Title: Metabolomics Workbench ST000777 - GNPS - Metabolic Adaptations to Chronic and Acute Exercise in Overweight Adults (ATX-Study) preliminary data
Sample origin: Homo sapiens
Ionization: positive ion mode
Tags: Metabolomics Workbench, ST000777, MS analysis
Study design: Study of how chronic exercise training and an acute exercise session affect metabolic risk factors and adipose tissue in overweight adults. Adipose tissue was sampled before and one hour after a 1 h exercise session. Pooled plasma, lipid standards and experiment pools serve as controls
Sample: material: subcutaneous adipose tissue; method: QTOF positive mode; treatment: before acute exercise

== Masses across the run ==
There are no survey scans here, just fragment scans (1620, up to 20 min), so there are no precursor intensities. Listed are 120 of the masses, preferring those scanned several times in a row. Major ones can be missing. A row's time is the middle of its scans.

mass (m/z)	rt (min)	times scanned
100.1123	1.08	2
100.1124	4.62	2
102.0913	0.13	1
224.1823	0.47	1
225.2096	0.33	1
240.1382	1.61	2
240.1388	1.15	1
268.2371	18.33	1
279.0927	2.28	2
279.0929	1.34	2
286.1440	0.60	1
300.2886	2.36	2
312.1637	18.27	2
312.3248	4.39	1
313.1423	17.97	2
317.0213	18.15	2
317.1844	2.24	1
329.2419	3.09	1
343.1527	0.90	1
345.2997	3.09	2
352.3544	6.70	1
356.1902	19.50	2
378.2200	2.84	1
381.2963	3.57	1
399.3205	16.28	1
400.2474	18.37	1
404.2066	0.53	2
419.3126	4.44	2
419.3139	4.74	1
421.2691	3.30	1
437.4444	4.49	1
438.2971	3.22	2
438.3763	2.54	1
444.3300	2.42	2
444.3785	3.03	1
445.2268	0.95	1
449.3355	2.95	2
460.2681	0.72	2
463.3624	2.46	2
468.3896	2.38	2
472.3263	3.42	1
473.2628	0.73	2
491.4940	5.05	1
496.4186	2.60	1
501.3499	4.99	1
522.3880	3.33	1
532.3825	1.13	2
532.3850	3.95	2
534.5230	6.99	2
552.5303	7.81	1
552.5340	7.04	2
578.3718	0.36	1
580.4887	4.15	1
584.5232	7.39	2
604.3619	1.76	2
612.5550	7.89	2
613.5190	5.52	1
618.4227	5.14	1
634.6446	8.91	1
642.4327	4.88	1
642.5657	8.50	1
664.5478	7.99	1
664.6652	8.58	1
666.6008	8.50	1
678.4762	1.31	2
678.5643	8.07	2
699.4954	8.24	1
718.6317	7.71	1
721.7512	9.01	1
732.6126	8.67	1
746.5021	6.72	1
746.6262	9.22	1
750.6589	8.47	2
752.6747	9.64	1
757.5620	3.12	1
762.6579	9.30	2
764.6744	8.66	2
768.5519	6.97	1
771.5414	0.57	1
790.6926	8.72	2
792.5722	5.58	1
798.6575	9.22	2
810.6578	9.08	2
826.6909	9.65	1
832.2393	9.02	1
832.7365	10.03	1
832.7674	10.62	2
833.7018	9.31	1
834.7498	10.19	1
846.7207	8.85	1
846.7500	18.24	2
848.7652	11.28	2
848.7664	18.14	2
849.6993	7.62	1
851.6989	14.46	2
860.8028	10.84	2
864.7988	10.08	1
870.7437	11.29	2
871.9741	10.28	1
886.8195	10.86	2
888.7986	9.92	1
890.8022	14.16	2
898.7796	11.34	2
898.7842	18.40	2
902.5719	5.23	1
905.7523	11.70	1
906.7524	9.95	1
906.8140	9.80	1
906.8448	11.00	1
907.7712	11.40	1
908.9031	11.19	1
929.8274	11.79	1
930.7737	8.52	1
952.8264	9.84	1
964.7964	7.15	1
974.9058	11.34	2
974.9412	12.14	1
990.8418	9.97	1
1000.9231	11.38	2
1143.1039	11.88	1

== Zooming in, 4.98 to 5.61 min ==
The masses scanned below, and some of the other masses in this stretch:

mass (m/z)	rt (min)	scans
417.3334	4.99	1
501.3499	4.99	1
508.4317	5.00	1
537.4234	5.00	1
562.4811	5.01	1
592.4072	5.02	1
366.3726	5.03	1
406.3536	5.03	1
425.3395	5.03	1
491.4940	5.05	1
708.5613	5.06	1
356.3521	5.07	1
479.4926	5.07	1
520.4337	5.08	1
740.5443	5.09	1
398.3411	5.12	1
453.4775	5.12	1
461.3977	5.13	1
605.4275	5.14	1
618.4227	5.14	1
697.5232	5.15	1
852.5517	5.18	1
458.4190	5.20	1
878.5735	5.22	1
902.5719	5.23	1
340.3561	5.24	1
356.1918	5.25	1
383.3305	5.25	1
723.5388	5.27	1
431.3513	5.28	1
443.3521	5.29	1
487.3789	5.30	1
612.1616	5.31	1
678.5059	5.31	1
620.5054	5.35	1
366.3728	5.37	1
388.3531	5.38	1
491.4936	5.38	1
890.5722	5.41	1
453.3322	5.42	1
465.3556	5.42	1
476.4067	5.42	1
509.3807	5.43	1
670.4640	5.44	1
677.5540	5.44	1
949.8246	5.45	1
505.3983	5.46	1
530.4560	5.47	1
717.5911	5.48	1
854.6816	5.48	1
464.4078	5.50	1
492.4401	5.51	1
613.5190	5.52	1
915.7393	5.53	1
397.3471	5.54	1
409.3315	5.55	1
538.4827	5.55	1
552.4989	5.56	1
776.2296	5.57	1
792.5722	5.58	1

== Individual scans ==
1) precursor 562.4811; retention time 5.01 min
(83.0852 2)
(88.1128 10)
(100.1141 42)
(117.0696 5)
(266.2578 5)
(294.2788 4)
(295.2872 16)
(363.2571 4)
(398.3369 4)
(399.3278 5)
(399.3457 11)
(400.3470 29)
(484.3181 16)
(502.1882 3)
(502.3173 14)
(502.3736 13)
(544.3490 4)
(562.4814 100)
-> Low-mass fragments fit 117.0696 C9H9+, 88.1128 C5H14N+, 83.0852 C6H11+.

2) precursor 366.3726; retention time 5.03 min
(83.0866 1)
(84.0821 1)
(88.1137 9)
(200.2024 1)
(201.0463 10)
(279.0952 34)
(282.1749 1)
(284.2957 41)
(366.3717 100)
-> [M+H]+ of C24H47NO; a weak lead is N-cyclohexyloctadecanamide, CCCCCCCCCCCCCCCCCC(=O)NC1CCCCC1 or something close to it.

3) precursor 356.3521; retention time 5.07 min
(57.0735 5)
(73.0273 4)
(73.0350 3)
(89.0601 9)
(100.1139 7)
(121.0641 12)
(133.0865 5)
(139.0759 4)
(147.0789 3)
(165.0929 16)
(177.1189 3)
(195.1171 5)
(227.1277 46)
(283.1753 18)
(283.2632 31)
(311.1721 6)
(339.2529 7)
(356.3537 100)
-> Low-mass fragments fit 133.0865 C6H13O3+, 89.0601 C4H9O2+. Commonly read as 89.0601 (polyethylene glycol unit), though other structures fit.

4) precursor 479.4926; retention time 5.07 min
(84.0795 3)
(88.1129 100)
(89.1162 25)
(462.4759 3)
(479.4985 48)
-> Composition C31H63N2O+; not identified further. This scan alone may not settle the call.
Peak assignments:
88.1129: C5H14N+
479.4985: precursor

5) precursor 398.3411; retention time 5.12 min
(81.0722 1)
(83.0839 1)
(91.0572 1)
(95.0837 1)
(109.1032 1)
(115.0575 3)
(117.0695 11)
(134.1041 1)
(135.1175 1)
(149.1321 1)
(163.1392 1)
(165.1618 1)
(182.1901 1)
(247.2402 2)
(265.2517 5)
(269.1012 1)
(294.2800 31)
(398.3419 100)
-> C27H44NO+; most likely C27H43NO as [M+H]+. No structure assigned.
Candidates for C27H43NO [M+H]+, with the chance of each:
N-[(4-ethenylphenyl)methyl]octadec-9-enamide, C=Cc1ccc(CNC(=O)CCCCCCCC=CCCCCCCCC)cc1 (13%)
CCCCCCCCC=CCCCCCCCC(=O)NCC=Cc1ccccc1 (in silico) (3%)
not listed (84%)
Peak assignments:
117.0695: C9H9+
265.2517: C18H33O+ (loss of C9H11N)
294.2800: C19H36NO+ (loss of C8H8)
398.3419: precursor

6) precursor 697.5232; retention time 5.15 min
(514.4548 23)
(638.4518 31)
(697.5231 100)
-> C37H75N2NaO6P+; most likely C37H75N2O6P as [M+Na]+. No structure assigned.
Peak assignments:
638.4518: C34H66NNaO6P+ (loss of C3H9N)
697.5231: precursor

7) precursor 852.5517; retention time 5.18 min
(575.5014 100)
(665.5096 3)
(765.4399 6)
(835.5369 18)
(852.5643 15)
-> C43H83NO13P+; most likely C43H79O13P as [M+NH4]+. No structure assigned.
Peak assignments:
575.5014: C37H67O4+
835.5369: C43H80O13P+ (loss of NH3)
852.5643: precursor

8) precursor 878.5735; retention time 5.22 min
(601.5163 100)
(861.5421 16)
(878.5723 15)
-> C45H85NO13P+; most likely C45H81O13P as [M+NH4]+. No structure assigned.
Peak assignments:
601.5163: C39H69O4+
878.5723: precursor

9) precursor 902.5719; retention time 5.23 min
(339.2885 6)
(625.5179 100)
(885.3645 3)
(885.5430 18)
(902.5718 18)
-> C47H85NO13P+; most likely C47H81O13P as [M+NH4]+. No structure assigned. Likely class: Glycerophospholipids.
Peak assignments:
339.2885: C21H39O3+
885.5430: C47H82O13P+ (loss of NH3)
902.5718: precursor

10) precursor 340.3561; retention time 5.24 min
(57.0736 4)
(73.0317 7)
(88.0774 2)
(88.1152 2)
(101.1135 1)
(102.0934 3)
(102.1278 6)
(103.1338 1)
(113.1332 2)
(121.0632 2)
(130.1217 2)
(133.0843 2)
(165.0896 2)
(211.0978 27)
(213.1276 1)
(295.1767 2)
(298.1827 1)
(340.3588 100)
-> Best ion formula, uncertain: C22H46NO+. The call may need more than this one scan.

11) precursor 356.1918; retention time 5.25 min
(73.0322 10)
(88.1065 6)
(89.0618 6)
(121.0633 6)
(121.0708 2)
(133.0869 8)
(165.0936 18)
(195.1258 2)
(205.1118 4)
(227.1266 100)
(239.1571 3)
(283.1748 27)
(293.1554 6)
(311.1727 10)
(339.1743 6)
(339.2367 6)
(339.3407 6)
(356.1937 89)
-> Mass differences fit CH3NO to 311.1727. Low-mass fragments fit 133.0869 C6H13O3+.

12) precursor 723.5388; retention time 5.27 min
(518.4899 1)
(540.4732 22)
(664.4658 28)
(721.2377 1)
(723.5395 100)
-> A weak lead: SM 34:2;O2, C39H77N2O6P, [M+Na]+.
Peak assignments:
540.4732: C34H63NNaO2+ (loss of C5H14NO4P)
664.4658: C36H68NNaO6P+ (loss of C3H9N)
723.5395: precursor

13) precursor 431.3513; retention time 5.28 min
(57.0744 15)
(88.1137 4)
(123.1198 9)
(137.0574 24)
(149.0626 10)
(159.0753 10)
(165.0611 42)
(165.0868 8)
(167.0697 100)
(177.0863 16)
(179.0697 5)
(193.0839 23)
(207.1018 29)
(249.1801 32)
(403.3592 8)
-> Best ion formula, uncertain: C28H47O3+. This scan alone may not settle the call.

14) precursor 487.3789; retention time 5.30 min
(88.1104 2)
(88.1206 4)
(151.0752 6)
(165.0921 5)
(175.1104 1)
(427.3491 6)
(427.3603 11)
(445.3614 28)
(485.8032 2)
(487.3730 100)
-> Mass differences fit C2H4O2 to 427.3603. Low-mass fragments fit 165.0921 C10H13O2+.

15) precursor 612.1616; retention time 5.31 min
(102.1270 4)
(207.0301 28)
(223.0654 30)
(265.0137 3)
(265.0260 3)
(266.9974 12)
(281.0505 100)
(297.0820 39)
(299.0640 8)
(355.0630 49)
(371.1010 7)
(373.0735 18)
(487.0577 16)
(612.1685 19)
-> Likely siloxane background ion.

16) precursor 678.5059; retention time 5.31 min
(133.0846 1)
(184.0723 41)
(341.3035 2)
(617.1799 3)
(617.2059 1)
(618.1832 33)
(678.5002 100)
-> [M+H]+ of PC 28:0, C36H72NO8P (rule-based lipid annotation).
Peak assignments:
184.0723: C5H15NO4P+
341.3035: C21H41O3+
678.5002: precursor

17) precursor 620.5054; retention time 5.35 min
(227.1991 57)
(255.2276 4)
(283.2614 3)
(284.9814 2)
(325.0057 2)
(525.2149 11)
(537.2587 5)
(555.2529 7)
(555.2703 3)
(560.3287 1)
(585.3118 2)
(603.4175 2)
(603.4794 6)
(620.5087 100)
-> [M+NH4]+ of C34H66O8; a weak lead is CCCCCCCCCCCC(=O)OCCOCCOCCOCCOCCOC(=O)CCCCCCCCCCC or something close to it.
Peak assignments:
227.1991: C14H27O2+
283.2614: C18H35O2+
603.4794: C34H67O8+ (loss of NH3)
620.5087: precursor

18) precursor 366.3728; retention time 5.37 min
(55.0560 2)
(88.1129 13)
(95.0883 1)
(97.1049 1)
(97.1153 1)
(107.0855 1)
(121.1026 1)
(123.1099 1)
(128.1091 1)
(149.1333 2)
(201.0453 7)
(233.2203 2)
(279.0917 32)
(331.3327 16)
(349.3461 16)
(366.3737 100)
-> Mass differences fit NH3 to 349.3461. Low-mass fragments fit 88.1129 C5H14N+.

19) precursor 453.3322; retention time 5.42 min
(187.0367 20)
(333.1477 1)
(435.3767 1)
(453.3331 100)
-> Best ion formula, uncertain: C28H46NaO3+. This ion alone may not settle the call.
Peak assignments:
187.0367: C9H8NaO3+
453.3331: precursor

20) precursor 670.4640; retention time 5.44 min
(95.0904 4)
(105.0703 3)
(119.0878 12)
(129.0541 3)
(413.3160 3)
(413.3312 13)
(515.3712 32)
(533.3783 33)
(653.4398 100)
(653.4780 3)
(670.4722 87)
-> C40H64NO7+; most likely C40H60O7 as [M+NH4]+. No structure assigned.
Peak assignments:
413.3312: C27H43NO2+•
515.3712: C32H51O5+ (loss of C8H13NO2)
653.4398: C40H61O7+ (loss of NH3)
670.4722: precursor

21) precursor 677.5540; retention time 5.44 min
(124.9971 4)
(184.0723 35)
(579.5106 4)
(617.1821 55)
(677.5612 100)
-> Lipid: SM 32:0;O2 (C37H77N2O6P, [M+H]+). Only the total of carbons and double bonds is known.
Peak assignments:
184.0723: C5H15NO4P+
677.5612: precursor

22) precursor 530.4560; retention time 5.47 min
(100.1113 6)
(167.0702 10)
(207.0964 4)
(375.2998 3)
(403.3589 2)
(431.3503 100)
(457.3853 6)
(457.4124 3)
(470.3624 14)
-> Formula candidates: C34H60NO3+, score 0.73. If right, neutral C34H59NO3, [M+H]+. Under C34H60NO3+: peaks explained: 431.3503 C28H47O3+, 167.0702 C9H11O3+, 100.1113 C6H14N+.

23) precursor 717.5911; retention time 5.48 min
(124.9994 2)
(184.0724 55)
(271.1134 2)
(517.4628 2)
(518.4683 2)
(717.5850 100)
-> Lipid: SM 35:1;O2 (C40H81N2O6P, [M+H]+).
Peak assignments:
184.0724: C5H15NO4P+
717.5850: precursor

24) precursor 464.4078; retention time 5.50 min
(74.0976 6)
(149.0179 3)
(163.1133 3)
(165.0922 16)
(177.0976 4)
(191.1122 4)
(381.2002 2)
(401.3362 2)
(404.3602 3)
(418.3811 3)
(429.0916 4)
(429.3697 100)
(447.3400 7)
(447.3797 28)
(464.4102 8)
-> Best ion formula, uncertain: C29H54NO3+. The call may need more than this one scan.

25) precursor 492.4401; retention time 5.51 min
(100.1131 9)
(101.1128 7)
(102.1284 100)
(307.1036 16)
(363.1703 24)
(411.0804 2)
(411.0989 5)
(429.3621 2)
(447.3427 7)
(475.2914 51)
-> Best ion formula, uncertain: C31H58NO3+. This scan alone may not settle the call.

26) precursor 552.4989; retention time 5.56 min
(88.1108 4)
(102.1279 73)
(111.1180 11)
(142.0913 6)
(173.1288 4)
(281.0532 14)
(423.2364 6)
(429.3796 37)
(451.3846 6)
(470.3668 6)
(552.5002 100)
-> Low-mass fragments fit 102.1279 C6H16N+. Formula candidates: C34H66NO4+, score 0.37.

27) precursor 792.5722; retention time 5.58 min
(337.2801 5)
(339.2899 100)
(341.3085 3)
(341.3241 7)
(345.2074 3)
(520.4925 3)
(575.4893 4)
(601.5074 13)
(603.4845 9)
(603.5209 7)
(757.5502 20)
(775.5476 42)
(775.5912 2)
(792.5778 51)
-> C42H83NO10P+; most likely C42H79O10P as [M+NH4]+. No structure assigned.
Peak assignments:
339.2899: C21H39O3+
575.4893: C33H67O7+
603.5209: C35H71O7+ (loss of C7H12NO3P)
775.5476: C42H80O10P+ (loss of NH3)
792.5778: precursor

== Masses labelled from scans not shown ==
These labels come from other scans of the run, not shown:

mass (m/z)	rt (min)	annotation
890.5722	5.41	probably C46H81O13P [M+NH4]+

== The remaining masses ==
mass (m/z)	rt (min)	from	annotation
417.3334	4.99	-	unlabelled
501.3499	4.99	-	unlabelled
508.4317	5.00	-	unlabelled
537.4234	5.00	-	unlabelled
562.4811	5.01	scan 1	unlabelled
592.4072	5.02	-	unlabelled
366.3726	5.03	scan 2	tentatively N-cyclohexyloctadecanamide or an isomer, C24H47NO [M+H]+, usually a lab contaminant
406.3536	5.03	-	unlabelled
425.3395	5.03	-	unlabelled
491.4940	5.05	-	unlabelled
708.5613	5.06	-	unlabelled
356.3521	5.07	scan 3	unlabelled
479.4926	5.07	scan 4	probably C31H63N2O+
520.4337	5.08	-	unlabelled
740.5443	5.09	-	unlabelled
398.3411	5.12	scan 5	probably C27H43NO [M+H]+
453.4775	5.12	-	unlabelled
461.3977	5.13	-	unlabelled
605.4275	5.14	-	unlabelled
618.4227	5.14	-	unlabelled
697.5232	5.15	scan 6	probably C37H75N2O6P [M+Na]+
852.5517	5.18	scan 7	probably C43H79O13P [M+NH4]+
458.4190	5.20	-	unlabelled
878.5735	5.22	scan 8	probably C45H81O13P [M+NH4]+
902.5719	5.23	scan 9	probably C47H81O13P [M+NH4]+
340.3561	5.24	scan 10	tentatively C22H46NO+
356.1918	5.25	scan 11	unlabelled
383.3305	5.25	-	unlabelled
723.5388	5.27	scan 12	tentatively SM 34:2;O2, C39H77N2O6P [M+Na]+
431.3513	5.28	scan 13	tentatively C28H47O3+
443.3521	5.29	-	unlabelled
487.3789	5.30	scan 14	unlabelled
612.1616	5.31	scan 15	probably a siloxane background ion
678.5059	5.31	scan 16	PC 28:0, C36H72NO8P [M+H]+
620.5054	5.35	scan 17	tentatively CCCCCCCCCCCC(=O)OCCOCCOCCOCCOCCOC(=O)CCCCCCCCCCC or an isomer, C34H66O8 [M+NH4]+, usually a lab contaminant
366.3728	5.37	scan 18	unlabelled
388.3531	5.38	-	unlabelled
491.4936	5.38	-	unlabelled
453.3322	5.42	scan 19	tentatively C28H46NaO3+
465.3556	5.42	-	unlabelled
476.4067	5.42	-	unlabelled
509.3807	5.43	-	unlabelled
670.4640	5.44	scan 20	probably C40H60O7 [M+NH4]+
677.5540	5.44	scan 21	SM 32:0;O2, C37H77N2O6P [M+H]+
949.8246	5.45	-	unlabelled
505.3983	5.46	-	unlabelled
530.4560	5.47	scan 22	unlabelled
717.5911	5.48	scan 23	SM 35:1;O2, C40H81N2O6P [M+H]+
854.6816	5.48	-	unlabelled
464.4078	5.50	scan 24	tentatively C29H54NO3+
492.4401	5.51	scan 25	tentatively C31H58NO3+
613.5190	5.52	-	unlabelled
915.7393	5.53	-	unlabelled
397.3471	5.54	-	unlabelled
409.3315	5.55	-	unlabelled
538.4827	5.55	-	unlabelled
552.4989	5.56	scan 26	unlabelled
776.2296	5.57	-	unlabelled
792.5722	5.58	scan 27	probably C42H79O10P [M+NH4]+